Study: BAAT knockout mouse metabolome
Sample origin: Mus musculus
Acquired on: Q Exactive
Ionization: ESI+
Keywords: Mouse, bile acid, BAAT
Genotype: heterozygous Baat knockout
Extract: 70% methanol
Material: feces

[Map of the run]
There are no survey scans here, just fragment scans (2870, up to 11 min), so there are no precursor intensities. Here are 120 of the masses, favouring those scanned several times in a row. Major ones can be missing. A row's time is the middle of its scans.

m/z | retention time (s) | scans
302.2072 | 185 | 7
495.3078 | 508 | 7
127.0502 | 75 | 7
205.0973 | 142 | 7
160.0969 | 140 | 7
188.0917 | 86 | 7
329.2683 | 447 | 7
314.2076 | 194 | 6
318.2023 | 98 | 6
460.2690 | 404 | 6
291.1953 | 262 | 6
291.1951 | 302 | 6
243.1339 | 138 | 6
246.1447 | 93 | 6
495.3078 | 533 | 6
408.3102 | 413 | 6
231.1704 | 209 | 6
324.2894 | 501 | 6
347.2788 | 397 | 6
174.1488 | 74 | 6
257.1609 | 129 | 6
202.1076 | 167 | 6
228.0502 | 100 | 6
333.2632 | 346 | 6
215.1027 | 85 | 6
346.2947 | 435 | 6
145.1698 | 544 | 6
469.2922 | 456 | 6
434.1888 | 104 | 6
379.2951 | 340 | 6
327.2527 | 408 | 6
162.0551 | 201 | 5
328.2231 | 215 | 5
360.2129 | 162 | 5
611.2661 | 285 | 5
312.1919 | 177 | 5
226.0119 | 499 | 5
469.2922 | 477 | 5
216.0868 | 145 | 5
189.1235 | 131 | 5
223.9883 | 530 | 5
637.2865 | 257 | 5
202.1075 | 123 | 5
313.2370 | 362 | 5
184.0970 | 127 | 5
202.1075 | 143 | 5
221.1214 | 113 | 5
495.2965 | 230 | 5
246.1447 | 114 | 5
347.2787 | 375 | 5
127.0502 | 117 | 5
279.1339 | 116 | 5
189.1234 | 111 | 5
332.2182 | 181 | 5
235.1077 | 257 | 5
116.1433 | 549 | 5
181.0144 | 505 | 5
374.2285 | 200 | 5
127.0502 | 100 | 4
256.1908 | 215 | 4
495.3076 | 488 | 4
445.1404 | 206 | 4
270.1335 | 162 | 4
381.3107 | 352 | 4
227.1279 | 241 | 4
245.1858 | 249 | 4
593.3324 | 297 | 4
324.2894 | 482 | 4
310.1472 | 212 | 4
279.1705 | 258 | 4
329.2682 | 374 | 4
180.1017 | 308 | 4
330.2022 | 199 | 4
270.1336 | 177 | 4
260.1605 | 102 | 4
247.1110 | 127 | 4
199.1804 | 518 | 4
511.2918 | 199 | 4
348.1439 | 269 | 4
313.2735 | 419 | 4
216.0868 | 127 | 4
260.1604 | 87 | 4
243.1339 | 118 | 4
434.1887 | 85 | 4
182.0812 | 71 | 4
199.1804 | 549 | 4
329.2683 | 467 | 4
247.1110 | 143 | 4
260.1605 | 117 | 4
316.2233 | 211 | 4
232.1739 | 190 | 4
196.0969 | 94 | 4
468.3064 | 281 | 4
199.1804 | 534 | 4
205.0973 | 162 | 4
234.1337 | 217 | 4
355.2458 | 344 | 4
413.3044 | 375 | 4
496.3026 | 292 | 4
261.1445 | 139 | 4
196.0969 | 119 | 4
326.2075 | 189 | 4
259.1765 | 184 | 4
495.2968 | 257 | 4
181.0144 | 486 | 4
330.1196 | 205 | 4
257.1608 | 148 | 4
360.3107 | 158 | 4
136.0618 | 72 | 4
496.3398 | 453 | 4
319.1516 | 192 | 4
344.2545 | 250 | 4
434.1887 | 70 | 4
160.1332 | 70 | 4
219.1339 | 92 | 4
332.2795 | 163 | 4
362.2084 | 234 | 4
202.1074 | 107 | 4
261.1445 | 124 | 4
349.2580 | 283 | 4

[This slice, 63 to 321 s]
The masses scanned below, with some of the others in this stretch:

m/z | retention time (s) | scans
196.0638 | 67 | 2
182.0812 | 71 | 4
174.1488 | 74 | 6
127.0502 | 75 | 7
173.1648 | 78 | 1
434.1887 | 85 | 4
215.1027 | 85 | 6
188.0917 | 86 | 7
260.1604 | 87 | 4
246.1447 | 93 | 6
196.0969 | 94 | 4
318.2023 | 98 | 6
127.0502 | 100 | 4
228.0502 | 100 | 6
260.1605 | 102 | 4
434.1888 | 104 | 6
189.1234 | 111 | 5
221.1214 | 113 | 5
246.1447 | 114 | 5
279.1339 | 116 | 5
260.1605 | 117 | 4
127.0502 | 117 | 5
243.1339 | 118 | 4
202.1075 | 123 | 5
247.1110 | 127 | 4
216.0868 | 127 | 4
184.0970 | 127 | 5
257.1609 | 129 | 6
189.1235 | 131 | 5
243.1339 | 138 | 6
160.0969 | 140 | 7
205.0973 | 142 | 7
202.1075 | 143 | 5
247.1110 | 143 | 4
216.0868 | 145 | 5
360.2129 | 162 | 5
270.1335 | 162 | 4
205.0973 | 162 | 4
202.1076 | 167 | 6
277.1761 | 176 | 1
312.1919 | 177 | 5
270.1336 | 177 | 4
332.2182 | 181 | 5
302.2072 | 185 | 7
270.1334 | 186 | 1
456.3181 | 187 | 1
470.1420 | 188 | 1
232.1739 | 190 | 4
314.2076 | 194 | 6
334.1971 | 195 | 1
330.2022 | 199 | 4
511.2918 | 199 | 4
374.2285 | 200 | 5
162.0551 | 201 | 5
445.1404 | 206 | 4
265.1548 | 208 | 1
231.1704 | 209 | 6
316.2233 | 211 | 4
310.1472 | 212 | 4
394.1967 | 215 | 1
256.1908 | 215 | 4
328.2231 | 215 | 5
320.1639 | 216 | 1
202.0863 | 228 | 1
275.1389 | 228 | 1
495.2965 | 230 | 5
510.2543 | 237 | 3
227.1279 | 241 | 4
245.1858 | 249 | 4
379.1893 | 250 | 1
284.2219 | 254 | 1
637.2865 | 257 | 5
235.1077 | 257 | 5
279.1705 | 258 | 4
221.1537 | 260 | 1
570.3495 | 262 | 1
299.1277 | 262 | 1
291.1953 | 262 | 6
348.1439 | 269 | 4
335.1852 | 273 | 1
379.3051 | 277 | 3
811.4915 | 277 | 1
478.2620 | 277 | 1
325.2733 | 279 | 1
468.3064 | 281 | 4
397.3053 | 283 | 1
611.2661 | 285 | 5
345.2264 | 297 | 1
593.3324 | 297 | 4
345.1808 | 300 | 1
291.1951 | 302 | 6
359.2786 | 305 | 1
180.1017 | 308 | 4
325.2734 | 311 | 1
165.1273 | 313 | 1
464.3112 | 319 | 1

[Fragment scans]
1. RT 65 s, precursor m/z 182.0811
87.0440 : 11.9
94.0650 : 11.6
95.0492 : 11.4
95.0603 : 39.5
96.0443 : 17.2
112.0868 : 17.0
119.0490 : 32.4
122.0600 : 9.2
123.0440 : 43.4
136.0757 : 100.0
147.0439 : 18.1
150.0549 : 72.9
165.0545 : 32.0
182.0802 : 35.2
Composition C9H12NO3+; not identified further.
Fragment ions: 87.0440 C4H7O2+ loss of C5H5NO; 94.0650 C6H8N+ loss of C3H4O3; 95.0492 C6H7O+ loss of C3H5NO2; 96.0443 C5H6NO+ loss of C4H6O2; 119.0490 C8H7O+ loss of CH5NO2; 122.0600 C7H8NO+ loss of C2H4O2; 123.0440 C7H7O2+ loss of C2H5NO; 136.0757 C8H10NO+ loss of CH2O2; 147.0439 C9H7O2+ loss of H2O + NH3; 150.0549 C8H8NO2+ loss of CH4O; 165.0545 C9H9O3+ loss of NH3; 182.0802 C9H12NO3+ precursor

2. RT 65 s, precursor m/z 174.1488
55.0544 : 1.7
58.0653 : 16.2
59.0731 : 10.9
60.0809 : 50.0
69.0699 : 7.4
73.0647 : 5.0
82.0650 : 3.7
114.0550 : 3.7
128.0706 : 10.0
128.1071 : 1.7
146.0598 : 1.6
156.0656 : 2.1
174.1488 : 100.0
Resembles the [M+H]+ spectrum of Valine betaine (CC(C)C(C(=O)[O-])[N+](C)(C)C, m/z 160.1332); the precursor differs by +CH2. 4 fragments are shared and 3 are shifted. Formula C9H19NO2, [M+H]+. The formula is firmer than the structure.
Fragment ions: 55.0544 C4H7+; 58.0653 C3H8N+; 60.0809 C3H10N+; 69.0699 C5H9+; 73.0647 C4H9O+; 174.1488 C9H20NO2+ precursor

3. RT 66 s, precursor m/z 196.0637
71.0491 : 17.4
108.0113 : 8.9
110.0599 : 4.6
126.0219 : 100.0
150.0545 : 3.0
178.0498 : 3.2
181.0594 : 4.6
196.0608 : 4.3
Ion C6H14NO4S+, likely [M+H]+ of C6H13NO4S; structure open.
Possible structures for C6H13NO4S [M+H]+ (probability): 21% 2-(butanoylamino)ethanesulfonic acid, CCCC(=O)NCCS(=O)(=O)O (in silico); 79% something else
Fragment ions: 71.0491 C4H7O+; 108.0113 C2H6NO2S+ loss of C4H8O2; 110.0599 C6H8NO+; 126.0219 C2H8NO3S+ loss of C4H6O

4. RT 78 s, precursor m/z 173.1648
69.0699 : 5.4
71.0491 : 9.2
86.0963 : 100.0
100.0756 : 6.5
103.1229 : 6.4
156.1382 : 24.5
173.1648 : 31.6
Ion C9H21N2O+, likely [M+H]+ of C9H20N2O; structure open.
Possible structures for C9H20N2O [M+H]+ (probability): 11% N-(5-aminopentyl)butanamide, CCCC(=O)NCCCCCN (in silico); 5% N-(5-aminopentyl)-2-methylpropanamide, CC(C)C(=O)NCCCCCN; 84% something else
Fragment ions: 69.0699 C5H9+; 71.0491 C4H7O+; 86.0963 C5H12N+ loss of C4H9NO; 100.0756 C5H10NO+ loss of C4H11N; 103.1229 C5H15N2+ loss of C4H6O; 156.1382 C9H18NO+ loss of NH3; 173.1648 C9H21N2O+ precursor

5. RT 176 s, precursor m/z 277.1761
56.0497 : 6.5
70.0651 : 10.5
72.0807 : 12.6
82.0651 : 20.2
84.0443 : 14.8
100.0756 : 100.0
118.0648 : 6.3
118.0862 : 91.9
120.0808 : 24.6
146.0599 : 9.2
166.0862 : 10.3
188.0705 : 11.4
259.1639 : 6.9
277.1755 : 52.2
Ion C12H25N2O5+, likely [M+H]+ of C12H24N2O5; structure open.
Fragment ions: 56.0497 C3H6N+; 70.0651 C4H8N+; 72.0807 C4H10N+; 82.0651 C5H8N+; 84.0443 C4H6NO+; 100.0756 C5H10NO+; 118.0648 C8H8N+; 118.0862 C5H12NO2+; 120.0808 C8H10N+; 146.0599 C9H8NO+; 166.0862 C9H12NO2+; 277.1755 C12H25N2O5+ precursor

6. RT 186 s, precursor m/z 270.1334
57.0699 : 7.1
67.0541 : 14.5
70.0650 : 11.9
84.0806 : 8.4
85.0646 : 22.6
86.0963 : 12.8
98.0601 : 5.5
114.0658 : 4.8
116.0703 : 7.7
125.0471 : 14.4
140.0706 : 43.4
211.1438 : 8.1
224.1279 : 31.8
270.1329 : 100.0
Ion C13H20NO5+, likely [M+H]+ of C13H19NO5; structure open.
Fragment ions: 57.0699 C4H9+; 67.0541 C5H7+; 70.0650 C4H8N+; 84.0806 C5H10N+; 85.0646 C5H9O+; 86.0963 C5H12N+; 98.0601 C5H8NO+; 116.0703 C5H10NO2+; 125.0471 C6H7NO2+•; 140.0706 C7H10NO2+; 224.1279 C12H18NO3+ loss of CH2O2; 270.1329 C13H20NO5+ precursor

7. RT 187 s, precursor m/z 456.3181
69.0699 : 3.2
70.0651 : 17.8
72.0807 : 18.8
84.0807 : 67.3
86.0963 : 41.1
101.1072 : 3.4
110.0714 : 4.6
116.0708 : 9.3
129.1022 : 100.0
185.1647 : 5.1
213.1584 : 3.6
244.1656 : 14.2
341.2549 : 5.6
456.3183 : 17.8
Ion C22H42N5O5+, likely [M+H]+ of C22H41N5O5; structure open.
Possible structures for C22H41N5O5 [M+H]+ (probability): 18% CCC(C)C(N)C(=O)NC(C(=O)NC(CCCCN)C(=O)N1CCCC1C(=O)O)C(C)C (in silico); 82% something else
Fragment ions: 70.0651 C4H8N+; 72.0807 C4H10N+; 84.0807 C5H10N+; 86.0963 C5H12N+; 110.0714 C5H8N3+; 116.0708 C5H10NO2+; 129.1022 C6H13N2O+; 185.1647 C10H21N2O+; 244.1656 C11H22N3O3+; 341.2549 C17H33N4O3+; 456.3183 C22H42N5O5+ precursor

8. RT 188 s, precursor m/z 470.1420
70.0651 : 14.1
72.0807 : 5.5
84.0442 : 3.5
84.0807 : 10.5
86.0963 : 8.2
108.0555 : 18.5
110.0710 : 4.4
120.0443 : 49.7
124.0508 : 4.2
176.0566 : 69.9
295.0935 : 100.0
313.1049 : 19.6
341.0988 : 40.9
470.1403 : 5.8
Ion C20H20N7O7+, likely [M+H]+ of C20H19N7O7; structure open.
Possible structures for C20H19N7O7 [M+H]+ (probability): 45% N=c1nc(O)c2nc(CN(C=O)c3ccc(C(=O)NC(CCC(=O)O)C(=O)O)cc3)cnc2[nH]1; 55% something else
Fragment ions: 70.0651 C4H8N+; 72.0807 C4H10N+; 84.0807 C5H10N+; 86.0963 C5H12N+; 108.0555 C5H6N3+; 110.0710 C5H8N3+; 120.0443 C7H6NO+; 124.0508 C5H6N3O+; 176.0566 C7H6N5O+; 295.0935 C14H11N6O2+; 313.1049 C14H13N6O3+; 341.0988 C15H13N6O4+; 470.1403 C20H20N7O7+ precursor

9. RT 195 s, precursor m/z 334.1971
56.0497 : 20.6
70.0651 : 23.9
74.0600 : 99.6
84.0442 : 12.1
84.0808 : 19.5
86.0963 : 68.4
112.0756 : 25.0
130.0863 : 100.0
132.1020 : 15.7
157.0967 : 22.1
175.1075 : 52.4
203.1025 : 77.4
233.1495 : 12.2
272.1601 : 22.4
Ion C14H28N3O6+, likely [M+H]+ of C14H27N3O6; structure open.
Possible structures for C14H27N3O6 [M+H]+ (probability): 18% Thr-Thr-Leu, CC(C)CC(NC(=O)C(NC(=O)C(N)C(C)O)C(C)O)C(=O)O; 7% Thr-Thr-Ile, CCC(C)C(NC(=O)C(NC(=O)C(N)C(C)O)C(C)O)C(=O)O; 75% something else
Fragment ions: 56.0497 C3H6N+; 70.0651 C4H8N+; 74.0600 C3H8NO+; 84.0442 C4H6NO+; 84.0808 C5H10N+; 86.0963 C5H12N+; 112.0756 C6H10NO+; 130.0863 C6H12NO2+; 132.1020 C6H14NO2+; 157.0967 C7H13N2O2+; 175.1075 C7H15N2O3+; 203.1025 C8H15N2O4+; 233.1495 C10H21N2O4+; 272.1601 C12H22N3O4+ loss of C2H6O2

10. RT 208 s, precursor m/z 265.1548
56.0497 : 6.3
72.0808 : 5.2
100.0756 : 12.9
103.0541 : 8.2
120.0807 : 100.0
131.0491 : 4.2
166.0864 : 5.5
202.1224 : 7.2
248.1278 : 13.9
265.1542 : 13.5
Composition C14H21N2O3+; not identified further.
Fragment ions: 56.0497 C3H6N+; 72.0808 C4H10N+; 100.0756 C5H10NO+; 103.0541 C8H7+; 120.0807 C8H10N+; 131.0491 C9H7O+; 166.0864 C9H12NO2+ loss of C5H9NO; 202.1224 C13H16NO+ loss of CH5NO2; 248.1278 C14H18NO3+ loss of NH3; 265.1542 C14H21N2O3+ precursor

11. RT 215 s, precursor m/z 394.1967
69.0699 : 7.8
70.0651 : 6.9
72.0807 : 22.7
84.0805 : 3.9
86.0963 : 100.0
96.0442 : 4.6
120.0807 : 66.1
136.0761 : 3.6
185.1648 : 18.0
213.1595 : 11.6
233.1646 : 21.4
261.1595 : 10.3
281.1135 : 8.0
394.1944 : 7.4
Ion C19H28N3O6+, likely [M+H]+ of C19H27N3O6; structure open.
Possible structures for C19H27N3O6 [M+H]+ (probability): 51% Ile-Phe-Asp, CCC(C)C(N)C(=O)NC(Cc1ccccc1)C(=O)NC(CC(=O)O)C(=O)O; 9% Leu-Phe-Asp, CC(C)CC(N)C(=O)NC(Cc1ccccc1)C(=O)NC(CC(=O)O)C(=O)O; 40% something else
Fragment ions: 69.0699 C5H9+; 70.0651 C4H8N+; 72.0807 C4H10N+; 86.0963 C5H12N+; 96.0442 C5H6NO+; 120.0807 C8H10N+; 185.1648 C10H21N2O+; 213.1595 C11H21N2O2+; 233.1646 C14H21N2O+; 261.1595 C15H21N2O2+; 281.1135 C13H17N2O5+; 394.1944 C19H28N3O6+ precursor

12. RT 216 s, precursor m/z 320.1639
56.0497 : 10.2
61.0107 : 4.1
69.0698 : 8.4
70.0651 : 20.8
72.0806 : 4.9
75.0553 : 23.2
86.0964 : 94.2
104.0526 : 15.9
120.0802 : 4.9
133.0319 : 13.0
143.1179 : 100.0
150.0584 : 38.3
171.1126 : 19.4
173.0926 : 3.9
Ion C13H26N3O4S+, likely [M+H]+ of C13H25N3O4S; structure open.
Possible structures for C13H25N3O4S [M+H]+ (probability): 18% Gly-Ile-Met, CCC(C)C(NC(=O)CN)C(=O)NC(CCSC)C(=O)O; 82% something else
Fragment ions: 56.0497 C3H6N+; 61.0107 C2H5S+; 69.0698 C5H9+; 70.0651 C4H8N+; 72.0806 C4H10N+; 75.0553 C2H7N2O+; 86.0964 C5H12N+; 104.0526 C4H10NS+; 120.0802 C8H10N+; 133.0319 C5H9O2S+; 143.1179 C7H15N2O+; 150.0584 C5H12NO2S+; 171.1126 C8H15N2O2+

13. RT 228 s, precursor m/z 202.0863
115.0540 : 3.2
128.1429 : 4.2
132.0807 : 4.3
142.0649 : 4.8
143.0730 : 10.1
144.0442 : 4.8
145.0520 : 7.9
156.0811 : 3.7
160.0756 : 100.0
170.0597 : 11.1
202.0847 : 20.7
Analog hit: Methyl-2-hydroxy-3-(1H-indol-2-yl)propanoate | COC(=O)C(O)Cc1cc2ccccc2[nH]1 | [M+H]+ | delta -18.0106 | -H2O. 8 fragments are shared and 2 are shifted. Ion formula C12H12NO2+. The scaffold is a hypothesis.
Fragment ions: 115.0540 C9H7+ loss of C3H5NO2; 132.0807 C9H10N+ loss of C3H2O2; 142.0649 C10H8N+ loss of C2H4O2; 143.0730 C10H9N+•; 144.0442 C9H6NO+ loss of C3H6O; 160.0756 C10H10NO+ loss of C2H2O; 170.0597 C11H8NO+ loss of CH4O; 202.0847 C12H12NO2+ precursor

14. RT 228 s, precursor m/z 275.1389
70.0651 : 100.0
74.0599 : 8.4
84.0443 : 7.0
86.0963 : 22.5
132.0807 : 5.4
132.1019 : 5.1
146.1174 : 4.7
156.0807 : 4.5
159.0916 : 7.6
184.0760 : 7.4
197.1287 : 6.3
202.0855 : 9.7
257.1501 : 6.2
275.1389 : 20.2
Ion C15H19N2O3+, likely [M+H]+ of C15H18N2O3; structure open. Class: Carboxylic acids and derivatives.
Fragment ions: 70.0651 C4H8N+; 74.0599 C3H8NO+; 84.0443 C4H6NO+; 86.0963 C5H12N+; 132.0807 C9H10N+; 132.1019 C6H14NO2+; 156.0807 C11H10N+; 159.0916 C10H11N2+; 184.0760 C12H10NO+ loss of C3H9NO2; 202.0855 C12H12NO2+ loss of C3H7NO; 275.1389 C15H19N2O3+ precursor

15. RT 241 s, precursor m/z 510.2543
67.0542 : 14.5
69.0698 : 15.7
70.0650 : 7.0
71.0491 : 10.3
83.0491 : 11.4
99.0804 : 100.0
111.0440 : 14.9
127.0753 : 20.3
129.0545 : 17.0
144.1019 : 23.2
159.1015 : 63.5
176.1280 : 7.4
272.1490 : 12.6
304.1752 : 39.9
Precursor ion composition C22H40NO12+; no structure assigned.
Fragment ions: 67.0542 C5H7+; 69.0698 C5H9+; 71.0491 C4H7O+; 83.0491 C5H7O+; 99.0804 C6H11O+; 111.0440 C6H7O2+; 127.0753 C7H11O2+; 129.0545 C6H9O3+; 159.1015 C8H15O3+; 176.1280 C8H18NO3+; 272.1490 C13H22NO5+; 304.1752 C14H26NO6+

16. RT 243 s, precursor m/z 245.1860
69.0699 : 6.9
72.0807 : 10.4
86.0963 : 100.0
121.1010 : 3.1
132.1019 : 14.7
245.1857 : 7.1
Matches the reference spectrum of H-Leu-Ile-OH. Formula C12H24N2O3, ion [M+H]+, structure CCC(C)C(NC(=O)C(N)CC(C)C)C(=O)O. A positional isomer or stereoisomer could give the same spectrum.
Fragment ions: 69.0699 C5H9+; 72.0807 C4H10N+; 86.0963 C5H12N+; 132.1019 C6H14NO2+; 245.1857 C12H25N2O3+ precursor

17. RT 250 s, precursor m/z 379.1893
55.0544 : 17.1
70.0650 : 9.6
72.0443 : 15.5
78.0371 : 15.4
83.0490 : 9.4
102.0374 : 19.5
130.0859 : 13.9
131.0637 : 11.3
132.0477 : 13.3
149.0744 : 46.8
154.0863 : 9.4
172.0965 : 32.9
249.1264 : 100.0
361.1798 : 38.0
Ion C16H31N2O6S+, likely [M+H]+ of C16H30N2O6S; structure open.
Possible structures for C16H30N2O6S [M+H]+ (probability): 17% CCC(O)CC(=O)SCCNC(=O)CCNC(=O)C(O)C(C)(C)CO (in silico); 83% something else
Fragment ions: 55.0544 C4H7+; 70.0650 C4H8N+; 72.0443 C3H6NO+; 78.0371 C2H8NS+; 83.0490 C5H7O+; 102.0374 C4H8NS+; 130.0859 C6H12NO2+; 131.0637 C5H11N2S+; 132.0477 C5H10NOS+; 149.0744 C5H13N2OS+; 154.0863 C8H12NO2+; 172.0965 C8H14NO3+; 249.1264 C10H21N2O3S+; 361.1798 C16H29N2O5S+ loss of H2O

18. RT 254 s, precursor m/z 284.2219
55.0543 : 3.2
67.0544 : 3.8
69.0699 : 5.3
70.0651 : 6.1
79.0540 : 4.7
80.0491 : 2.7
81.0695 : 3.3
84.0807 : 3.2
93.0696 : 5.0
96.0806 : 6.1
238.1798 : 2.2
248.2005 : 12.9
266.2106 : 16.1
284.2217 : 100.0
Ion C16H30NO3+, likely [M+H]+ of C16H29NO3; structure open.
Fragment ions: 55.0543 C4H7+; 67.0544 C5H7+; 69.0699 C5H9+; 70.0651 C4H8N+; 79.0540 C6H7+; 80.0491 C5H6N+; 81.0695 C6H9+; 84.0807 C5H10N+; 93.0696 C7H9+; 96.0806 C6H10N+; 238.1798 C14H24NO2+ loss of C2H6O; 248.2005 C16H26NO+ loss of 2 H2O; 266.2106 C16H28NO2+ loss of H2O; 284.2217 C16H30NO3+ precursor

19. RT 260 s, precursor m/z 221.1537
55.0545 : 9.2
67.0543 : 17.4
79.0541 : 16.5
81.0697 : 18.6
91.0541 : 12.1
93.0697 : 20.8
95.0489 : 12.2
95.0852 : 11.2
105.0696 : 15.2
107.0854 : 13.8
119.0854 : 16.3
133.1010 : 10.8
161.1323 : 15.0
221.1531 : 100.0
Precursor ion composition C14H21O2+; no structure assigned.
Fragment ions: 55.0545 C4H7+; 67.0543 C5H7+; 79.0541 C6H7+; 81.0697 C6H9+; 91.0541 C7H7+; 93.0697 C7H9+; 95.0489 C6H7O+; 95.0852 C7H11+; 105.0696 C8H9+; 107.0854 C8H11+; 119.0854 C9H11+; 133.1010 C10H13+ loss of C4H8O2; 161.1323 C12H17+ loss of C2H4O2; 221.1531 C14H21O2+ precursor

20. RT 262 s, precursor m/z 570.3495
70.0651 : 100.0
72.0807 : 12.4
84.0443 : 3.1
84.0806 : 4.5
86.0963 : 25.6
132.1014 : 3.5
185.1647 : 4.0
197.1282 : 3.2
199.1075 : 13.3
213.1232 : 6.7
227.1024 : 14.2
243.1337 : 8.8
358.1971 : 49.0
Ion C27H48N5O8+, likely [M+H]+ of C27H47N5O8; structure open.
Fragment ions: 70.0651 C4H8N+; 72.0807 C4H10N+; 84.0806 C5H10N+; 86.0963 C5H12N+; 199.1075 C9H15N2O3+; 213.1232 C10H17N2O3+; 227.1024 C10H15N2O4+; 243.1337 C11H19N2O4+; 358.1971 C16H28N3O6+

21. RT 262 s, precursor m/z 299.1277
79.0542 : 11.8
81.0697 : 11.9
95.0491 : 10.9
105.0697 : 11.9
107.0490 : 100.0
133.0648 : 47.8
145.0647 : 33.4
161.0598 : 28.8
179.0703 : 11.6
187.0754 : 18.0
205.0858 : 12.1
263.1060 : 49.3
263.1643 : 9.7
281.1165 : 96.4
Level 3: C18H18O4 | [M+H]+ | Enterolactone or isomer | O=C1OCC(Cc2cccc(O)c2)C1Cc1cccc(O)c1.
Fragment ions: 107.0490 C7H7O+; 133.0648 C9H9O+; 145.0647 C10H9O+; 161.0598 C10H9O2+; 179.0703 C10H11O3+; 187.0754 C12H11O2+; 205.0858 C12H13O3+ loss of C6H6O; 263.1060 C18H15O2+ loss of 2 H2O; 281.1165 C18H17O3+ loss of H2O

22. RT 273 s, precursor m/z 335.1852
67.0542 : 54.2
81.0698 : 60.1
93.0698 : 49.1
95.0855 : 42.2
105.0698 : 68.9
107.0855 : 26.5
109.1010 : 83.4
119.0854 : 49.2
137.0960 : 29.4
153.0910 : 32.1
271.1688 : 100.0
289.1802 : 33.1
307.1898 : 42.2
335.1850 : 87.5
Composition C19H27O5+; not identified further.
Fragment ions: 67.0542 C5H7+; 81.0698 C6H9+; 93.0698 C7H9+; 95.0855 C7H11+; 105.0698 C8H9+; 107.0855 C8H11+; 109.1010 C8H13+; 119.0854 C9H11+; 137.0960 C9H13O+; 153.0910 C9H13O2+; 271.1688 C18H23O2+ loss of CH2O2 + H2O; 289.1802 C18H25O3+ loss of CH2O2; 307.1898 C18H27O4+ loss of CO; 335.1850 C19H27O5+ precursor

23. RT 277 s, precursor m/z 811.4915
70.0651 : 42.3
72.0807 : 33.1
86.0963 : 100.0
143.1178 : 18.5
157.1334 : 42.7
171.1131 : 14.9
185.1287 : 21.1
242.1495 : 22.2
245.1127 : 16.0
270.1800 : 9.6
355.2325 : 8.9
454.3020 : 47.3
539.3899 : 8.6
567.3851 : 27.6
Ion C38H67N8O11+, likely [M+H]+ of C38H66N8O11; structure open.
Fragment ions: 70.0651 C4H8N+; 72.0807 C4H10N+; 86.0963 C5H12N+; 143.1178 C7H15N2O+; 157.1334 C8H17N2O+; 171.1131 C8H15N2O2+; 185.1287 C9H17N2O2+; 242.1495 C11H20N3O3+; 245.1127 C10H17N2O5+

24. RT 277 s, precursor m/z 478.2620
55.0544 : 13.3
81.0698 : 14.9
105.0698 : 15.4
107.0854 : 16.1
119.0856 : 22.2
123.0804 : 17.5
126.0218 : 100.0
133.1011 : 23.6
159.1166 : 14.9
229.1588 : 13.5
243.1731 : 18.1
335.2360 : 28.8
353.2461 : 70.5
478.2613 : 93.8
Composition C26H40NO5S+; not identified further.
Fragment ions: 55.0544 C4H7+; 81.0698 C6H9+; 105.0698 C8H9+; 107.0854 C8H11+; 119.0856 C9H11+; 123.0804 C8H11O+; 126.0218 C2H8NO3S+; 133.1011 C10H13+; 159.1166 C12H15+; 229.1588 C16H21O+; 335.2360 C24H31O+; 353.2461 C24H33O2+; 478.2613 C26H40NO5S+ precursor

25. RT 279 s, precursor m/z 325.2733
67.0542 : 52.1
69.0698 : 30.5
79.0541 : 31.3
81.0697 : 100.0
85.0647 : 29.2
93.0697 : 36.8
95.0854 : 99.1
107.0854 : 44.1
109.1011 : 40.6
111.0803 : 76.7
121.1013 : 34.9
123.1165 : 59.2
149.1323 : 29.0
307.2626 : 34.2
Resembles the [M+H]+ spectrum of FA 18:2;O (m/z 297.2424); the precursor differs by +C2H4. 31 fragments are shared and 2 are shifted. Formula C20H36O3, [M+H]+. Most simply C2H4 more (chain two carbons longer, or two methyls), position undetermined. The link is tentative.
Fragment ions: 67.0542 C5H7+; 69.0698 C5H9+; 79.0541 C6H7+; 81.0697 C6H9+; 85.0647 C5H9O+; 93.0697 C7H9+; 95.0854 C7H11+; 107.0854 C8H11+; 109.1011 C8H13+; 111.0803 C7H11O+; 121.1013 C9H13+; 123.1165 C9H15+; 149.1323 C11H17+; 307.2626 C20H35O2+ loss of H2O

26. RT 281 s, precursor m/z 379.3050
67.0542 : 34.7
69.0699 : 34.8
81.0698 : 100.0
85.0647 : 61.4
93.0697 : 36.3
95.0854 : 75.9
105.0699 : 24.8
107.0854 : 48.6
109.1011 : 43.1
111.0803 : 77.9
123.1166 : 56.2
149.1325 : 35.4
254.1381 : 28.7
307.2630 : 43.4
Ion C20H43O6+, likely [M+H]+ of C20H42O6; structure open.
Fragment ions: 67.0542 C5H7+; 69.0699 C5H9+; 81.0698 C6H9+; 85.0647 C5H9O+; 93.0697 C7H9+; 95.0854 C7H11+; 105.0699 C8H9+; 107.0854 C8H11+; 109.1011 C8H13+; 111.0803 C7H11O+; 123.1166 C9H15+; 149.1325 C11H17+; 307.2630 C20H35O2+

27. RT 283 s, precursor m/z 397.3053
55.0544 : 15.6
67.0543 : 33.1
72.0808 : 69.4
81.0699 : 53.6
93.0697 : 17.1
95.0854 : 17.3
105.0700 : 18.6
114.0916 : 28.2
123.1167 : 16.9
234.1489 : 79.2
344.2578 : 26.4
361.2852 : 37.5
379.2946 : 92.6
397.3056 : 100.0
Ion C22H41N2O4+, likely [M+H]+ of C22H40N2O4; structure open.
Fragment ions: 55.0544 C4H7+; 67.0543 C5H7+; 72.0808 C4H10N+; 81.0699 C6H9+; 93.0697 C7H9+; 95.0854 C7H11+; 105.0700 C8H9+; 114.0916 C6H12NO+; 123.1167 C9H15+; 344.2578 C22H34NO2+ loss of 2 H2O + NH3; 361.2852 C22H37N2O2+ loss of 2 H2O; 379.2946 C22H39N2O3+ loss of H2O; 397.3056 C22H41N2O4+ precursor

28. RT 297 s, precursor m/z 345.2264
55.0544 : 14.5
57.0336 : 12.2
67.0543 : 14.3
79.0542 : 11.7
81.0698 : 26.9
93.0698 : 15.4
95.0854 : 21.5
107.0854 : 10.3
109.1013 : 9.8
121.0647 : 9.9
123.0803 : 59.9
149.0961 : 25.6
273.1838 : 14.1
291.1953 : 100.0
Ion C18H33O6+, likely [M+H]+ of C18H32O6; structure open.
Possible structures for C18H32O6 [M+H]+ (probability): 7% delta14-10-PhytoF, CCC(O)C=CC1OC(C(O)CCCCCCCC(=O)O)CC1O; 6% FA 18:2+4O, CCC(O)C1CC(O)C(C=CC(O)CCCCCCCC(=O)O)O1; 4% delta10-13-PhytoF, CCC1OC(C(O)C=CC(O)CCCCCCCC(=O)O)CC1O; 4% delta14-9-PhytoF, CCC(O)C=CC(O)C1CC(O)C(CCCCCCCC(=O)O)O1; 79% something else
Fragment ions: 55.0544 C4H7+; 57.0336 C3H5O+; 67.0543 C5H7+; 79.0542 C6H7+; 81.0698 C6H9+; 93.0698 C7H9+; 95.0854 C7H11+; 107.0854 C8H11+; 109.1013 C8H13+; 121.0647 C8H9O+; 123.0803 C8H11O+; 149.0961 C10H13O+; 273.1838 C18H25O2+; 291.1953 C18H27O3+ loss of 3 H2O

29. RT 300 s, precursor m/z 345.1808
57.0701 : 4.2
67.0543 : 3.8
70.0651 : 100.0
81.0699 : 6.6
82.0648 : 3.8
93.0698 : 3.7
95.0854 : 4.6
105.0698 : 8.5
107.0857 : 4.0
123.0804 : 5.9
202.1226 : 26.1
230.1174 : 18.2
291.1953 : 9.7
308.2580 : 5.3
Ion C19H25N2O4+, likely [M+H]+ of C19H24N2O4; structure open.
Possible structures for C19H24N2O4 [M+H]+ (probability): 15% O=C(O)C1CCCN1C(=O)C1CCCN1C(=O)CCc1ccccc1 (in silico); 85% something else
Fragment ions: 57.0701 C4H9+; 70.0651 C4H8N+; 81.0699 C6H9+; 95.0854 C7H11+; 105.0698 C8H9+; 107.0857 C8H11+; 123.0804 C8H11O+; 202.1226 C13H16NO+; 230.1174 C14H16NO2+

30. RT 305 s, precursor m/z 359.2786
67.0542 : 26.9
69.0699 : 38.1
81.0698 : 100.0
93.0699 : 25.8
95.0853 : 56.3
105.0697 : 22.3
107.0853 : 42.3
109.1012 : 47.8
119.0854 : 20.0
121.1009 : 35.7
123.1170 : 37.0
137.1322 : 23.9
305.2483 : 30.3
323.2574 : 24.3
Ion C20H39O5+, likely [M+H]+ of C20H38O5; structure open.
Fragment ions: 67.0542 C5H7+; 69.0699 C5H9+; 81.0698 C6H9+; 93.0699 C7H9+; 95.0853 C7H11+; 105.0697 C8H9+; 107.0853 C8H11+; 109.1012 C8H13+; 119.0854 C9H11+; 121.1009 C9H13+; 123.1170 C9H15+; 137.1322 C10H17+; 305.2483 C20H33O2+ loss of 3 H2O; 323.2574 C20H35O3+ loss of 2 H2O

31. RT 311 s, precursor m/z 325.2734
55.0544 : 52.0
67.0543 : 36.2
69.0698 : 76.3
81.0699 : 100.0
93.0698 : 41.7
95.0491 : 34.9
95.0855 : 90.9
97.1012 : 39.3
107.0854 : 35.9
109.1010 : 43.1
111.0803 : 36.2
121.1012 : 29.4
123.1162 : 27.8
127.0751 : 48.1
Composition C20H37O3+; not identified further.
Fragment ions: 55.0544 C4H7+; 67.0543 C5H7+; 69.0698 C5H9+; 81.0699 C6H9+; 93.0698 C7H9+; 95.0491 C6H7O+; 95.0855 C7H11+; 97.1012 C7H13+; 107.0854 C8H11+; 109.1010 C8H13+; 111.0803 C7H11O+; 121.1012 C9H13+; 123.1162 C9H15+; 127.0751 C7H11O2+

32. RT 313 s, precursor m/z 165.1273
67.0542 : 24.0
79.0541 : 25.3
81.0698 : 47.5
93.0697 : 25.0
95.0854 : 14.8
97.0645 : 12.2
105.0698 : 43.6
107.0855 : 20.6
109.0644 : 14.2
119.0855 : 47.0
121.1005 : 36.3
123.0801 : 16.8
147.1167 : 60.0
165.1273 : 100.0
Composition C11H17O+; not identified further. Possibly formed in the source.
Fragment ions: 67.0542 C5H7+ loss of C6H10O; 79.0541 C6H7+ loss of C5H10O; 81.0698 C6H9+ loss of C5H8O; 93.0697 C7H9+ loss of C4H8O; 95.0854 C7H11+ loss of C4H6O; 97.0645 C6H9O+ loss of C5H8; 105.0698 C8H9+ loss of C3H8O; 107.0855 C8H11+ loss of C3H6O; 109.0644 C7H9O+ loss of C4H8; 119.0855 C9H11+ loss of C2H6O; 121.1005 C9H13+ loss of C2H4O; 123.0801 C8H11O+ loss of C3H6; 147.1167 C11H15+ loss of H2O; 165.1273 C11H17O+ precursor

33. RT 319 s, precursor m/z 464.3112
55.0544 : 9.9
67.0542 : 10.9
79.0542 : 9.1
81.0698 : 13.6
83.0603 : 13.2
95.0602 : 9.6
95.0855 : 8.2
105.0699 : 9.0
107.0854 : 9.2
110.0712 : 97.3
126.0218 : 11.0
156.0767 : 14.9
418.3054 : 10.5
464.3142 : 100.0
Composition C25H42N3O5+; not identified further. Class: Carboxylic acids and derivatives.
Fragment ions: 55.0544 C4H7+; 67.0542 C5H7+; 79.0542 C6H7+; 81.0698 C6H9+; 83.0603 C4H7N2+; 95.0602 C5H7N2+; 95.0855 C7H11+; 105.0699 C8H9+; 107.0854 C8H11+; 110.0712 C5H8N3+; 156.0767 C6H10N3O2+; 418.3054 C24H40N3O3+ loss of CH2O2; 464.3142 C25H42N3O5+ precursor

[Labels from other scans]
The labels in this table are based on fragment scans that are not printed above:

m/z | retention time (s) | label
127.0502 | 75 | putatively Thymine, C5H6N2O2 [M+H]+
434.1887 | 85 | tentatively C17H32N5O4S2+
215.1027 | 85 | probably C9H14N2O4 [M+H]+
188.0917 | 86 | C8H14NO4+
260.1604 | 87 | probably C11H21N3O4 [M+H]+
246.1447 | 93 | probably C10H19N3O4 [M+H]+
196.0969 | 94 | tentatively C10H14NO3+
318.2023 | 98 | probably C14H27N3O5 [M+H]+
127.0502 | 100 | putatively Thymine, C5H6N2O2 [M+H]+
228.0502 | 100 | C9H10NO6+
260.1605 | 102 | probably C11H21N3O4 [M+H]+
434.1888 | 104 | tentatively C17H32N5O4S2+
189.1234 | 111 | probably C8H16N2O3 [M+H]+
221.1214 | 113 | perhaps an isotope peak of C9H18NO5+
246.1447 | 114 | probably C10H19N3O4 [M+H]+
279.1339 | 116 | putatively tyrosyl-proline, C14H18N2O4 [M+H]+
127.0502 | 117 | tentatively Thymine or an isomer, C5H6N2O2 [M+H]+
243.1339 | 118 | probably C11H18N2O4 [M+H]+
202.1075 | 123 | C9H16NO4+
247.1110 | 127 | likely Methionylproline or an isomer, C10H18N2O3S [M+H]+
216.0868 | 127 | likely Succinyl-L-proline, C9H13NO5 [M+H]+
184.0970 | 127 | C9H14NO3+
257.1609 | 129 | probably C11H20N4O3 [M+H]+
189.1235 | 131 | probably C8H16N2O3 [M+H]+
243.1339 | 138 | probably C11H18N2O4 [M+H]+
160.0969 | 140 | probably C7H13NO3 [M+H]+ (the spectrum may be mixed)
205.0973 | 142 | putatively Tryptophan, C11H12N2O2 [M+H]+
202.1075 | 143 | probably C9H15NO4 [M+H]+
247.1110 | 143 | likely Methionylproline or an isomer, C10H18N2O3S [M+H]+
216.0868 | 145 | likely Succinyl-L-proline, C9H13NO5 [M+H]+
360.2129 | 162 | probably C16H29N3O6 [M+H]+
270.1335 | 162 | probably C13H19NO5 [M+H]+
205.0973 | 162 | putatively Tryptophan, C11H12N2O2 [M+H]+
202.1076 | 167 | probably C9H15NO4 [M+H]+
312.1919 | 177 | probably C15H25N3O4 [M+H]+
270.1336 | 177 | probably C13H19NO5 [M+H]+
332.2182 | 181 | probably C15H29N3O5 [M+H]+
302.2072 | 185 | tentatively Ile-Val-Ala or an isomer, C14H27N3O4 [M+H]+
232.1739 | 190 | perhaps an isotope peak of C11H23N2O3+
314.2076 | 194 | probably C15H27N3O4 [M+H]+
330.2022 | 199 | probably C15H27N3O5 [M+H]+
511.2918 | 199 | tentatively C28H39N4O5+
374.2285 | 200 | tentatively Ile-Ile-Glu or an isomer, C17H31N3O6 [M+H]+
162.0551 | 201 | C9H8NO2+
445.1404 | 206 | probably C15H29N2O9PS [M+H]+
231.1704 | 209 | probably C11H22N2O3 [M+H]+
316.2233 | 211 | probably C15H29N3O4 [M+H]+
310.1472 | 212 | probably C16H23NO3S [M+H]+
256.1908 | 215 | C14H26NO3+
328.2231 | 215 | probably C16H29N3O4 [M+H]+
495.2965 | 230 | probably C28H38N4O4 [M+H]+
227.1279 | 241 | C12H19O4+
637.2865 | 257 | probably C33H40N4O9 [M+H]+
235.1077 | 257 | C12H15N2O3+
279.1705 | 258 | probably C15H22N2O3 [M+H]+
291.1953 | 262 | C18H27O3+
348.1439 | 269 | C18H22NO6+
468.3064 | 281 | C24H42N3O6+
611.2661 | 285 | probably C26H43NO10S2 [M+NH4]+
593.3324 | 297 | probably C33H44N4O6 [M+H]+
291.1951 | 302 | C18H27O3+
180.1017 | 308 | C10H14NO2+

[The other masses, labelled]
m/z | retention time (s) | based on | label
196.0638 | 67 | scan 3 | probably C6H13NO4S [M+H]+
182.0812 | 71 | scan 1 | C9H12NO3+
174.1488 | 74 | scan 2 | probably C9H19NO2 [M+H]+
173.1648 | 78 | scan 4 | probably C9H20N2O [M+H]+
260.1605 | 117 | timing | probably [M+NH4]+ of the molecule that gives 243.1339 (C11H18N2O4)
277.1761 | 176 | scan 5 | probably C12H24N2O5 [M+H]+
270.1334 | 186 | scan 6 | probably C13H19NO5 [M+H]+
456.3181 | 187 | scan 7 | probably C22H41N5O5 [M+H]+
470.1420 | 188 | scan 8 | probably C20H19N7O7 [M+H]+
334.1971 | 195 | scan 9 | probably C14H27N3O6 [M+H]+
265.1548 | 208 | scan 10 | C14H21N2O3+
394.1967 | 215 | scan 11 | probably C19H27N3O6 [M+H]+
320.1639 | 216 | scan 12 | probably C13H25N3O4S [M+H]+
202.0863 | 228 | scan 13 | C12H12NO2+
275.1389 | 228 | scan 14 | probably C15H18N2O3 [M+H]+
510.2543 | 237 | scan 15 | C22H40NO12+
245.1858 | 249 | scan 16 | putatively H-Leu-Ile-OH or an isomer, C12H24N2O3 [M+H]+
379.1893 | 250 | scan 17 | probably C16H30N2O6S [M+H]+
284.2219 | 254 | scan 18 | probably C16H29NO3 [M+H]+
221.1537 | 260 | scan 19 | C14H21O2+
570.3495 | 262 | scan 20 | probably C27H47N5O8 [M+H]+
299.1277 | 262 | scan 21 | tentatively Enterolactone or an isomer, C18H18O4 [M+H]+
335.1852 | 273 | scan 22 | C19H27O5+
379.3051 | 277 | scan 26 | probably C20H42O6 [M+H]+
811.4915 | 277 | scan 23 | probably C38H66N8O11 [M+H]+
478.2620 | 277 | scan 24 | C26H40NO5S+
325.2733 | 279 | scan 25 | probably C20H36O3 [M+H]+
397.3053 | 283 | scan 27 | probably C22H40N2O4 [M+H]+
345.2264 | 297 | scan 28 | probably C18H32O6 [M+H]+
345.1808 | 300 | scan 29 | probably C19H24N2O4 [M+H]+
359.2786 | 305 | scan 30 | probably C20H38O5 [M+H]+
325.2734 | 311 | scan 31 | C20H37O3+
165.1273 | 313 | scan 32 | C11H17O+
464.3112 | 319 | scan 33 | C25H42N3O5+

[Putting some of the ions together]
- At 118 s, 2 masses probably come from one molecule, C11H18N2O4: 243.1339 [M+H]+ and 260.1605 [M+NH4]+.